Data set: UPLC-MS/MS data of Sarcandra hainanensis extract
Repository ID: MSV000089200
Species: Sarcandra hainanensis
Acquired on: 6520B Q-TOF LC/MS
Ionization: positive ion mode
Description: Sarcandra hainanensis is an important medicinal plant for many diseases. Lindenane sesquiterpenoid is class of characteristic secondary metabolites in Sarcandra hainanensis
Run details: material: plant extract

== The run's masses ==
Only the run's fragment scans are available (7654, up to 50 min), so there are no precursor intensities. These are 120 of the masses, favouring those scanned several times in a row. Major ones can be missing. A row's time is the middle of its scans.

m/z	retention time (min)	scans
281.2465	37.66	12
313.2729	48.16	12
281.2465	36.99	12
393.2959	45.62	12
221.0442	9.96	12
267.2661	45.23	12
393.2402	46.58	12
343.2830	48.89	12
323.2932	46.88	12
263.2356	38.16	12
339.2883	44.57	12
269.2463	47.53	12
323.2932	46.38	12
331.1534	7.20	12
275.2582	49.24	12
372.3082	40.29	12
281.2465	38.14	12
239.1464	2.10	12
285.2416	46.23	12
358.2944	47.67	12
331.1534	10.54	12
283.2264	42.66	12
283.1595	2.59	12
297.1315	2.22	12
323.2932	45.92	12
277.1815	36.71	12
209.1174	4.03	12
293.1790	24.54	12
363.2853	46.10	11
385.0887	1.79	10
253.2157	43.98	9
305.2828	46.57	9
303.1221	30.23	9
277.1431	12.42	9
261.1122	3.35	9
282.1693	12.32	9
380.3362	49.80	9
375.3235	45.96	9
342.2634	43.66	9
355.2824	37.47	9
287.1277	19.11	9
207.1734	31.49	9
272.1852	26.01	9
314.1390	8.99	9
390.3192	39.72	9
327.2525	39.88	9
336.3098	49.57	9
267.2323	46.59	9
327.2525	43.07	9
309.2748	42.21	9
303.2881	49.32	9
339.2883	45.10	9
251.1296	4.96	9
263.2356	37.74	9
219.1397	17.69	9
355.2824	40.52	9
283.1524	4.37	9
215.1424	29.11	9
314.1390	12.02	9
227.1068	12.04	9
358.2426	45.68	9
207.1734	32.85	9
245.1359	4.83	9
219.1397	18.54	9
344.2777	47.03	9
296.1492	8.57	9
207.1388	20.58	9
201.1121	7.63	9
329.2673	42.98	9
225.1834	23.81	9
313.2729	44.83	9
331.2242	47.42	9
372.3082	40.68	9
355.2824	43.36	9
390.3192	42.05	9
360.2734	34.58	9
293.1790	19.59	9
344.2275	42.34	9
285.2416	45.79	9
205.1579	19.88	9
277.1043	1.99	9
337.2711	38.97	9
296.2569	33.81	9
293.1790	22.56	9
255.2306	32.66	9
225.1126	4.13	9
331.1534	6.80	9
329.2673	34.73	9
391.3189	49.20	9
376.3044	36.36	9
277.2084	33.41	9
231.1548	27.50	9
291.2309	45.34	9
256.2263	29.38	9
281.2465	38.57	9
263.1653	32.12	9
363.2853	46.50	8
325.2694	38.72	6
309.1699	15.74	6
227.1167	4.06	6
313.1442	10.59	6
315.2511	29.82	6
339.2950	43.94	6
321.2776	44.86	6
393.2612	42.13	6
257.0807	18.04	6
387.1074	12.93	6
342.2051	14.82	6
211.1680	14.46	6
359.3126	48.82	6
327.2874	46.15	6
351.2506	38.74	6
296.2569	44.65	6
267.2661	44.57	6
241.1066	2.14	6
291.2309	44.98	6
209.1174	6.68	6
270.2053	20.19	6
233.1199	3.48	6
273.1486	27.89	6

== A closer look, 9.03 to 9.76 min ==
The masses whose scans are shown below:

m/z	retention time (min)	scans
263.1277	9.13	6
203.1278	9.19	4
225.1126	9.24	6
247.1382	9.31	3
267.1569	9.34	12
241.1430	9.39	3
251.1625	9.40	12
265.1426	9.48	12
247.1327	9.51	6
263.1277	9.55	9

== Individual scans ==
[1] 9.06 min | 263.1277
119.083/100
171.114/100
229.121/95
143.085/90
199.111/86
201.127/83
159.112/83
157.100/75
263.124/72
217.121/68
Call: The ion is C15H19O4+.
Peak assignments:
  m/z 263.124 C15H19O4+ precursor
  m/z 217.121 C14H17O2+ (CH2O2 lost)
  m/z 201.127 C14H17O+ (CH2O3 lost)
  m/z 199.111 C14H15O+ (CH2O2 + H2O lost)
  m/z 157.100 C12H13+
  m/z 143.085 C11H11+

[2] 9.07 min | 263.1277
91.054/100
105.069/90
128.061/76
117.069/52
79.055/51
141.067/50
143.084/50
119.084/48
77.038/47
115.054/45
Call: C15H19O4+; most likely C15H18O4 as [M+H]+. No structure assigned.
Peak assignments:
  m/z 143.084 C11H11+
  m/z 119.084 C9H11+
  m/z 117.069 C9H9+
  m/z 115.054 C9H7+
  m/z 105.069 C8H9+
  m/z 91.054 C7H7+
  m/z 79.055 C6H7+
  m/z 77.038 C6H5+

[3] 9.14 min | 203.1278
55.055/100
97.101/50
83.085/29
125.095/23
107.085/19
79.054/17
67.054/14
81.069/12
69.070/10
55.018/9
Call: C10H19O4+; most likely C10H18O4 as [M+H]+. No structure assigned.
Possible structures for C10H18O4 [M+H]+ (probability):
  0.49 COC(=O)CCCCCCCC(=O)O
  0.51 none of these
Peak assignments:
  m/z 125.095 C8H13O+ (C2H6O3 lost)
  m/z 107.085 C8H11+
  m/z 97.101 C7H13+
  m/z 83.085 C6H11+
  m/z 81.069 C6H9+
  m/z 79.054 C6H7+
  m/z 69.070 C5H9+
  m/z 67.054 C5H7+
  m/z 55.055 C4H7+
  m/z 55.018 C3H3O+

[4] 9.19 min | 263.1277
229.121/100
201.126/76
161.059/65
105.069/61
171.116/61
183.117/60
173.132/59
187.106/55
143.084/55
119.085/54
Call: The ion is C15H19O4+.
Peak assignments:
  m/z 201.126 C14H17O+ (CH2O3 lost)
  m/z 183.117 C14H15+ (CH4O4 lost)
  m/z 173.132 C13H17+ (C2H2O4 lost)
  m/z 171.116 C13H15+ (C2H4O4 lost)
  m/z 161.059 C10H9O2+
  m/z 143.084 C11H11+
  m/z 119.085 C9H11+
  m/z 105.069 C8H9+

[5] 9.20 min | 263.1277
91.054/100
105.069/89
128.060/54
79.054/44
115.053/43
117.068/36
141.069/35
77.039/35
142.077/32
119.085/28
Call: C15H19O4+; most likely C15H18O4 as [M+H]+. No structure assigned.
Peak assignments:
  m/z 141.069 C11H9+
  m/z 119.085 C9H11+
  m/z 117.068 C9H9+
  m/z 115.053 C9H7+
  m/z 105.069 C8H9+
  m/z 91.054 C7H7+
  m/z 79.054 C6H7+
  m/z 77.039 C6H5+

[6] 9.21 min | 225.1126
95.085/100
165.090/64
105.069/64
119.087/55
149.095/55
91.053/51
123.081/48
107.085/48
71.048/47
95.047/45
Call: Losses from the precursor: C2H4O2 to 165.090. Ranked ion formulas (unconfirmed): C12H17O4+, score 0.12. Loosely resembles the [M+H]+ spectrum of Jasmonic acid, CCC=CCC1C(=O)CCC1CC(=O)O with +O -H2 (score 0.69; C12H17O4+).

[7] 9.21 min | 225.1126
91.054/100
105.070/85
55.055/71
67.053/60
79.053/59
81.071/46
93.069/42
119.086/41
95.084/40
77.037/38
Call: Level 4: C12H16O4 | [M+H]+.
Peak assignments:
  m/z 119.086 C9H11+
  m/z 105.070 C8H9+
  m/z 95.084 C7H11+
  m/z 93.069 C7H9+
  m/z 91.054 C7H7+
  m/z 81.071 C6H9+
  m/z 79.053 C6H7+
  m/z 77.037 C6H5+
  m/z 67.053 C5H7+
  m/z 55.055 C4H7+

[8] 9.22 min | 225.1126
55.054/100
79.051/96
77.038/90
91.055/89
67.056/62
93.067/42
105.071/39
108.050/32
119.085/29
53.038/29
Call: Small ions: 55.054 C4H7+.

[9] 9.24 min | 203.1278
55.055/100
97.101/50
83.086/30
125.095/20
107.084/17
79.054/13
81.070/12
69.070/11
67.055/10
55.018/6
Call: C10H19O4+; most likely C10H18O4 as [M+H]+. No structure assigned.
Possible structures for C10H18O4 [M+H]+ (probability):
  0.49 COC(=O)CCCCCCCC(=O)O
  0.51 none of these
Peak assignments:
  m/z 125.095 C8H13O+ (C2H6O3 lost)
  m/z 107.084 C8H11+
  m/z 97.101 C7H13+
  m/z 83.086 C6H11+
  m/z 81.070 C6H9+
  m/z 79.054 C6H7+
  m/z 69.070 C5H9+
  m/z 67.055 C5H7+
  m/z 55.055 C4H7+
  m/z 55.018 C3H3O+

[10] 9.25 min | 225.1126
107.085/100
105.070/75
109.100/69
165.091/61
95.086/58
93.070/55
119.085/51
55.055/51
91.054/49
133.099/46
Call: Losses from the precursor: C2H4O2 to 165.091, C5H8O4 to 93.070. Small ions: 119.085 C9H11+, 105.070 C8H9+, 95.086 C7H11+, 93.070 C7H9+, 91.054 C7H7+, 55.055 C4H7+. Often a marker: 91.054 (benzyl or tropylium); isomers are possible. Ranked ion formulas (unconfirmed): C13H13N4+, score 0.49; C12H17O4+, score 0.12.

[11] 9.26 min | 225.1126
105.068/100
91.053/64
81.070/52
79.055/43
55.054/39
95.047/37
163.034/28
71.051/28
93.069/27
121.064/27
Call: Tentative composition C12H17O4+.
Peak assignments:
  m/z 121.064 C8H9O+
  m/z 105.068 C8H9+
  m/z 93.069 C7H9+
  m/z 91.053 C7H7+
  m/z 81.070 C6H9+
  m/z 79.055 C6H7+
  m/z 55.054 C4H7+

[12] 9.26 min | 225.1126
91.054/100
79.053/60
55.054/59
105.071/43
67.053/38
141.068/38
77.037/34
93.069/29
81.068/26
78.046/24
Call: Tentative composition C12H17O4+.
Peak assignments:
  m/z 141.068 C11H9+
  m/z 105.071 C8H9+
  m/z 93.069 C7H9+
  m/z 91.054 C7H7+
  m/z 81.068 C6H9+
  m/z 79.053 C6H7+
  m/z 77.037 C6H5+
  m/z 67.053 C5H7+
  m/z 55.054 C4H7+

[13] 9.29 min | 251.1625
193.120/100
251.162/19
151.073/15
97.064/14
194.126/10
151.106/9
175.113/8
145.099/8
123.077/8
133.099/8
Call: C15H23O3+; most likely C15H22O3 as [M+H]+. No structure assigned.
Peak assignments:
  m/z 251.162 C15H23O3+ precursor
  m/z 193.120 C12H17O2+ (C3H6O lost)
  m/z 97.064 C6H9O+

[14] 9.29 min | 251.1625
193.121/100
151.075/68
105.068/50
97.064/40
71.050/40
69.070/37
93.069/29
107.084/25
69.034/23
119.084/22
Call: C15H23O3+; most likely C15H22O3 as [M+H]+. No structure assigned.
Peak assignments:
  m/z 193.121 C12H17O2+ (C3H6O lost)
  m/z 151.075 C9H11O2+
  m/z 119.084 C9H11+
  m/z 107.084 C8H11+
  m/z 105.068 C8H9+
  m/z 97.064 C6H9O+
  m/z 93.069 C7H9+
  m/z 71.050 C4H7O+
  m/z 69.070 C5H9+
  m/z 69.034 C4H5O+

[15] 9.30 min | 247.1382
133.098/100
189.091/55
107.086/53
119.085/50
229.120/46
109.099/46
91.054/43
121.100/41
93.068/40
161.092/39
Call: Unassigned.

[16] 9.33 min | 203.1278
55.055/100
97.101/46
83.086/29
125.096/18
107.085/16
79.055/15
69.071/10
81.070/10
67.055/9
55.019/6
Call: C10H19O4+; most likely C10H18O4 as [M+H]+. No structure assigned.
Possible structures for C10H18O4 [M+H]+ (probability):
  0.49 COC(=O)CCCCCCCC(=O)O
  0.51 none of these
Peak assignments:
  m/z 125.096 C8H13O+ (C2H6O3 lost)
  m/z 107.085 C8H11+
  m/z 97.101 C7H13+
  m/z 83.086 C6H11+
  m/z 81.070 C6H9+
  m/z 79.055 C6H7+
  m/z 69.071 C5H9+
  m/z 67.055 C5H7+
  m/z 55.055 C4H7+

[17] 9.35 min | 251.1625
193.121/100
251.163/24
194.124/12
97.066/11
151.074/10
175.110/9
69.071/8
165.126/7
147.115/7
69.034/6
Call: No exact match. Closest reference: Methyl jasmonate, CCC=CCC1C(=O)CCC1CC(=O)OC ([M+H]+ 225.1485), shifted by +26.0157 (+C2H2). Ion C15H23O3+, neutral C15H22O3. Treat the relationship as a lead only.
Peak assignments:
  m/z 251.163 C15H23O3+ precursor
  m/z 193.121 C12H17O2+ (C3H6O lost)
  m/z 175.110 C12H15O+ (C3H8O2 lost)
  m/z 165.126 C11H17O+ (C4H6O2 lost)
  m/z 151.074 C9H11O2+
  m/z 147.115 C11H15+
  m/z 69.071 C5H9+

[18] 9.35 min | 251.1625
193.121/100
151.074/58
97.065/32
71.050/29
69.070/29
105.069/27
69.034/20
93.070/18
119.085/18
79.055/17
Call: C15H23O3+; most likely C15H22O3 as [M+H]+. No structure assigned.
Peak assignments:
  m/z 193.121 C12H17O2+ (C3H6O lost)
  m/z 151.074 C9H11O2+
  m/z 119.085 C9H11+
  m/z 105.069 C8H9+
  m/z 97.065 C6H9O+
  m/z 93.070 C7H9+
  m/z 79.055 C6H7+
  m/z 71.050 C4H7O+
  m/z 69.070 C5H9+
  m/z 69.034 C4H5O+

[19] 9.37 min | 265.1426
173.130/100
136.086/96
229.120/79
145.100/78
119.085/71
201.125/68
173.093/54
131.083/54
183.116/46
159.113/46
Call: C15H21O4+; most likely C15H20O4 as [M+H]+. No structure assigned. Likely class: Prenol lipids.
Peak assignments:
  m/z 229.120 C15H17O2+ (2 H2O lost)
  m/z 201.125 C14H17O+ (CH2O2 + H2O lost)
  m/z 183.116 C14H15+
  m/z 173.130 C13H17+ (C2H4O4 lost)
  m/z 119.085 C9H11+

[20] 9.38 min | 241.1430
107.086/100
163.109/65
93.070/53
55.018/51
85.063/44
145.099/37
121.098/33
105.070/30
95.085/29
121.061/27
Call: C13H21O4+; most likely C13H20O4 as [M+H]+. No structure assigned.
Peak assignments:
  m/z 107.086 C8H11+
  m/z 105.070 C8H9+
  m/z 95.085 C7H11+
  m/z 93.070 C7H9+
  m/z 85.063 C5H9O+
  m/z 55.018 C3H3O+

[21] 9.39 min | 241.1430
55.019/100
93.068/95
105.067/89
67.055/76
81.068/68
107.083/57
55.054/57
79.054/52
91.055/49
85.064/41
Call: Tentative composition C13H21O4+.
Peak assignments:
  m/z 93.068 C7H9+
  m/z 91.055 C7H7+
  m/z 85.064 C5H9O+
  m/z 81.068 C6H9+
  m/z 79.054 C6H7+
  m/z 67.055 C5H7+
  m/z 55.054 C4H7+
  m/z 55.019 C3H3O+

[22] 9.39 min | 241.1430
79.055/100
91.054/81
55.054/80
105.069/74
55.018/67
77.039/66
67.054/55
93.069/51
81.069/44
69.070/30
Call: Tentative composition C13H21O4+.
Peak assignments:
  m/z 105.069 C8H9+
  m/z 93.069 C7H9+
  m/z 91.054 C7H7+
  m/z 81.069 C6H9+
  m/z 79.055 C6H7+
  m/z 77.039 C6H5+
  m/z 69.070 C5H9+
  m/z 67.054 C5H7+
  m/z 55.054 C4H7+
  m/z 55.018 C3H3O+

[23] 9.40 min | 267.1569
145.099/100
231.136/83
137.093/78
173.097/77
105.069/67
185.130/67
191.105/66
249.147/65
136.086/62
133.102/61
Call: C15H23O4+; most likely C15H22O4 as [M+H]+. No structure assigned.
Possible structures (probability):
  0.23 CC1=COC2OC3(C)CCC4C(C)CCC1C24OO3 as [M+H]+
  0.10 C=C1COC2OC3(C)CCC4C(C)CCC1C24OO3 as [M+H]+
  0.07 Dihydroartemisinin, CC1CCC2C(C)C(O)OC3OC4(C)CCC1C32OO4 as [M+H-H2O]+
  0.60 none of these
Peak assignments:
  m/z 249.147 C15H21O3+ (H2O lost)
  m/z 231.136 C15H19O2+ (2 H2O lost)
  m/z 191.105 C12H15O2+ (C3H8O2 lost)
  m/z 185.130 C14H17+
  m/z 105.069 C8H9+

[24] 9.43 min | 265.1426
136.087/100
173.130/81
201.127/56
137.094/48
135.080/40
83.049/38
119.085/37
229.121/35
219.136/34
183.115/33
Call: C15H21O4+; most likely C15H20O4 as [M+H]+. No structure assigned.
Peak assignments:
  m/z 229.121 C15H17O2+ (2 H2O lost)
  m/z 219.136 C14H19O2+ (CH2O2 lost)
  m/z 201.127 C14H17O+ (CH2O2 + H2O lost)
  m/z 183.115 C14H15+
  m/z 173.130 C13H17+ (C2H4O4 lost)
  m/z 135.080 C9H11O+
  m/z 119.085 C9H11+
  m/z 83.049 C5H7O+

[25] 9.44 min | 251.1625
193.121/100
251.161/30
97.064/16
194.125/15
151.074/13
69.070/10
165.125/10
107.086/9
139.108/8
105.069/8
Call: C15H23O3+; most likely C15H22O3 as [M+H]+. No structure assigned.
Peak assignments:
  m/z 251.161 C15H23O3+ precursor
  m/z 193.121 C12H17O2+ (C3H6O lost)
  m/z 151.074 C9H11O2+
  m/z 107.086 C8H11+
  m/z 105.069 C8H9+
  m/z 97.064 C6H9O+
  m/z 69.070 C5H9+

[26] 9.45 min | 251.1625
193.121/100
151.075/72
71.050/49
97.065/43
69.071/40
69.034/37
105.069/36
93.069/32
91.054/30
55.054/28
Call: C15H23O3+; most likely C15H22O3 as [M+H]+. No structure assigned.
Peak assignments:
  m/z 193.121 C12H17O2+ (C3H6O lost)
  m/z 151.075 C9H11O2+
  m/z 105.069 C8H9+
  m/z 97.065 C6H9O+
  m/z 93.069 C7H9+
  m/z 91.054 C7H7+
  m/z 71.050 C4H7O+
  m/z 69.071 C5H9+
  m/z 69.034 C4H5O+
  m/z 55.054 C4H7+

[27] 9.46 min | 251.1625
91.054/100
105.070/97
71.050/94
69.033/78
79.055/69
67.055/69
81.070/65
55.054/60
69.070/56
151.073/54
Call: C15H23O3+; most likely C15H22O3 as [M+H]+. No structure assigned.
Peak assignments:
  m/z 151.073 C9H11O2+
  m/z 105.070 C8H9+
  m/z 91.054 C7H7+
  m/z 81.070 C6H9+
  m/z 79.055 C6H7+
  m/z 71.050 C4H7O+
  m/z 69.070 C5H9+
  m/z 69.033 C4H5O+
  m/z 67.055 C5H7+
  m/z 55.054 C4H7+

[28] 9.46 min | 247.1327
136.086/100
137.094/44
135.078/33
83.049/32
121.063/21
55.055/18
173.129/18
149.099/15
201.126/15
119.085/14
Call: The ion is C15H19O3+.
Peak assignments:
  m/z 201.126 C14H17O+ (CH2O2 lost)
  m/z 137.094 C9H13O+
  m/z 121.063 C8H9O+
  m/z 119.085 C9H11+
  m/z 83.049 C5H7O+
  m/z 55.055 C4H7+

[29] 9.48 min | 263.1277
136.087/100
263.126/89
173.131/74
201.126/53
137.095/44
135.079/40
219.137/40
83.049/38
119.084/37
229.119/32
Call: Tentative composition C15H19O4+.
Peak assignments:
  m/z 263.126 C15H19O4+ precursor
  m/z 219.137 C14H19O2+ (CO2 lost)
  m/z 201.126 C14H17O+ (CH2O3 lost)
  m/z 173.131 C13H17+ (C2H2O4 lost)
  m/z 137.095 C9H13O+
  m/z 135.079 C9H11O+
  m/z 119.084 C9H11+
  m/z 83.049 C5H7O+

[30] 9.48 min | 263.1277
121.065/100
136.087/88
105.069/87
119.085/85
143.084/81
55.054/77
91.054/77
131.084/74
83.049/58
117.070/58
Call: C15H19O4+; most likely C15H18O4 as [M+H]+. No structure assigned.
Possible structures for C15H18O4 [M+H]+ (probability):
  0.06 C=C1COC(=O)C12CC1(C)C(C)CCC3OC31C2=O
  0.05 CC1=C2CC3C(C)C=CC(=O)C3(C)CC2(O)OC1=O
  0.89 none of these
Peak assignments:
  m/z 143.084 C11H11+
  m/z 121.065 C8H9O+
  m/z 119.085 C9H11+
  m/z 117.070 C9H9+
  m/z 105.069 C8H9+
  m/z 91.054 C7H7+
  m/z 83.049 C5H7O+
  m/z 55.054 C4H7+

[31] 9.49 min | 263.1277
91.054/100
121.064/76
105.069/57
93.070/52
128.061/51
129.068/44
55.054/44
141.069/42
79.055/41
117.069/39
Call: C15H19O4+; most likely C15H18O4 as [M+H]+. No structure assigned.
Peak assignments:
  m/z 141.069 C11H9+
  m/z 121.064 C8H9O+
  m/z 117.069 C9H9+
  m/z 105.069 C8H9+
  m/z 93.070 C7H9+
  m/z 91.054 C7H7+
  m/z 79.055 C6H7+
  m/z 55.054 C4H7+

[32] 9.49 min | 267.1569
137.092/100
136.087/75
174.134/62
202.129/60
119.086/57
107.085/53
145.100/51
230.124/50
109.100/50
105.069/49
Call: The ion is C15H23O4+.
Peak assignments:
  m/z 119.086 C9H11+
  m/z 109.100 C8H13+
  m/z 107.085 C8H11+
  m/z 105.069 C8H9+

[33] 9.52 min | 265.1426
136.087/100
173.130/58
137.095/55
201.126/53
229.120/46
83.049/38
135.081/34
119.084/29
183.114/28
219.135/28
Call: The ion is C15H21O4+.
Peak assignments:
  m/z 229.120 C15H17O2+ (2 H2O lost)
  m/z 219.135 C14H19O2+ (CH2O2 lost)
  m/z 201.126 C14H17O+ (CH2O2 + H2O lost)
  m/z 183.114 C14H15+
  m/z 173.130 C13H17+ (C2H4O4 lost)
  m/z 137.095 C9H13O+
  m/z 135.081 C9H11O+
  m/z 119.084 C9H11+
  m/z 83.049 C5H7O+

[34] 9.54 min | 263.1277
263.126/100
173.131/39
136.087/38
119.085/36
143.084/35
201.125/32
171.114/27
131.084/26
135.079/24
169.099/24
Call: Tentative composition C15H19O4+.
Peak assignments:
  m/z 263.126 C15H19O4+ precursor
  m/z 201.125 C14H17O+ (CH2O3 lost)
  m/z 173.131 C13H17+ (C2H2O4 lost)
  m/z 143.084 C11H11+
  m/z 135.079 C9H11O+
  m/z 119.085 C9H11+

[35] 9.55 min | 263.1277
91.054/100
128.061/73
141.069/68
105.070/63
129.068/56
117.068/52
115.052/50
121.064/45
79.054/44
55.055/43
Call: C15H19O4+; most likely C15H18O4 as [M+H]+. No structure assigned.
Peak assignments:
  m/z 141.069 C11H9+
  m/z 121.064 C8H9O+
  m/z 117.068 C9H9+
  m/z 115.052 C9H7+
  m/z 105.070 C8H9+
  m/z 91.054 C7H7+
  m/z 79.054 C6H7+
  m/z 55.055 C4H7+

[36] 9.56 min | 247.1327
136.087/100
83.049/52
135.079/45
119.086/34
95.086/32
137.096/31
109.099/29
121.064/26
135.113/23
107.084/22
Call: The ion is C15H19O3+.
Peak assignments:
  m/z 137.096 C9H13O+
  m/z 135.079 C9H11O+
  m/z 121.064 C8H9O+
  m/z 119.086 C9H11+
  m/z 109.099 C8H13+
  m/z 107.084 C8H11+
  m/z 95.086 C7H11+
  m/z 83.049 C5H7O+

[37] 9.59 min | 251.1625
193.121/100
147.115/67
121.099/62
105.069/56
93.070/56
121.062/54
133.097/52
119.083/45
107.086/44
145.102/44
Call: The ion is C15H23O3+.
Peak assignments:
  m/z 193.121 C12H17O2+ (C3H6O lost)
  m/z 147.115 C11H15+
  m/z 107.086 C8H11+
  m/z 105.069 C8H9+
  m/z 93.070 C7H9+

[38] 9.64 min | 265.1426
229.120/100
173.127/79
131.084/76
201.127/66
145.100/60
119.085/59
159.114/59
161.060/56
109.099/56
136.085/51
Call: The ion is C15H21O4+.
Possible structures for C15H20O4 [M+H]+ (probability):
  0.20 Burrodin, C=C1C(=O)OC2CC(C)C3C(O)CC(=O)C3(C)CC12
  0.80 none of these
Peak assignments:
  m/z 229.120 C15H17O2+ (2 H2O lost)
  m/z 201.127 C14H17O+ (CH2O2 + H2O lost)
  m/z 161.060 C10H9O2+
  m/z 119.085 C9H11+
  m/z 109.099 C8H13+

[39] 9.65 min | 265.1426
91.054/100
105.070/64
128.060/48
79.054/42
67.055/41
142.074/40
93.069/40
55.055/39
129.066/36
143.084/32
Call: C15H21O4+; most likely C15H20O4 as [M+H]+. No structure assigned.
Possible structures for C15H20O4 [M+H]+ (probability):
  0.28 C=C1C(=O)OCC1CC=C(C)CC1CC(C)C(=O)O1
  0.72 none of these
Peak assignments:
  m/z 143.084 C11H11+
  m/z 105.070 C8H9+
  m/z 93.069 C7H9+
  m/z 91.054 C7H7+
  m/z 79.054 C6H7+
  m/z 67.055 C5H7+
  m/z 55.055 C4H7+

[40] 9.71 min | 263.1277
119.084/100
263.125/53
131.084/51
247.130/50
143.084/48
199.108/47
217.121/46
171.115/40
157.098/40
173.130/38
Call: The ion is C15H19O4+.
Peak assignments:
  m/z 263.125 C15H19O4+ precursor
  m/z 217.121 C14H17O2+ (CH2O2 lost)
  m/z 171.115 C13H15+ (C2H4O4 lost)
  m/z 143.084 C11H11+
  m/z 119.084 C9H11+

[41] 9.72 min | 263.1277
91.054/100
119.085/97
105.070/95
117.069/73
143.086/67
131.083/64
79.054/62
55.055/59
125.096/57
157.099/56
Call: C15H19O4+; most likely C15H18O4 as [M+H]+. No structure assigned.
Peak assignments:
  m/z 157.099 C12H13+
  m/z 143.086 C11H11+
  m/z 125.096 C8H13O+
  m/z 119.085 C9H11+
  m/z 117.069 C9H9+
  m/z 105.070 C8H9+
  m/z 91.054 C7H7+
  m/z 79.054 C6H7+
  m/z 55.055 C4H7+

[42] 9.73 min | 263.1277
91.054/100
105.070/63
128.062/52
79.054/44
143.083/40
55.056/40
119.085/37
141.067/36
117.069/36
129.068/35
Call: C15H19O4+; most likely C15H18O4 as [M+H]+. No structure assigned.
Peak assignments:
  m/z 119.085 C9H11+
  m/z 117.069 C9H9+
  m/z 105.070 C8H9+
  m/z 91.054 C7H7+
  m/z 79.054 C6H7+

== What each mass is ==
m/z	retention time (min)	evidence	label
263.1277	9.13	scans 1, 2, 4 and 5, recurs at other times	probably C15H18O4 [M+H]+ (perhaps background, or a peak's tail)
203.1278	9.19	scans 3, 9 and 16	probably C10H18O4 [M+H]+
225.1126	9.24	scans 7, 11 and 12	probably C12H16O4 [M+H]+
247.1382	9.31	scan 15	unassigned
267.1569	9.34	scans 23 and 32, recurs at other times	probably C15H22O4 [M+H]+ (perhaps background, or a peak's tail)
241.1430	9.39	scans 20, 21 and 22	probably C13H20O4 [M+H]+
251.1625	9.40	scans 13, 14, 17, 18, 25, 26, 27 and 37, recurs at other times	probably C15H22O3 [M+H]+ (perhaps background, or a peak's tail)
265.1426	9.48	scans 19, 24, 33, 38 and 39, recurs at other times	probably C15H20O4 [M+H]+ (perhaps background, or a peak's tail)
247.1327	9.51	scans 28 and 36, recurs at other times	C15H19O3+ (perhaps background, or a peak's tail)
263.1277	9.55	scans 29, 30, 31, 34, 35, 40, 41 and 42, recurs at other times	probably C15H18O4 [M+H]+ (perhaps background, or a peak's tail)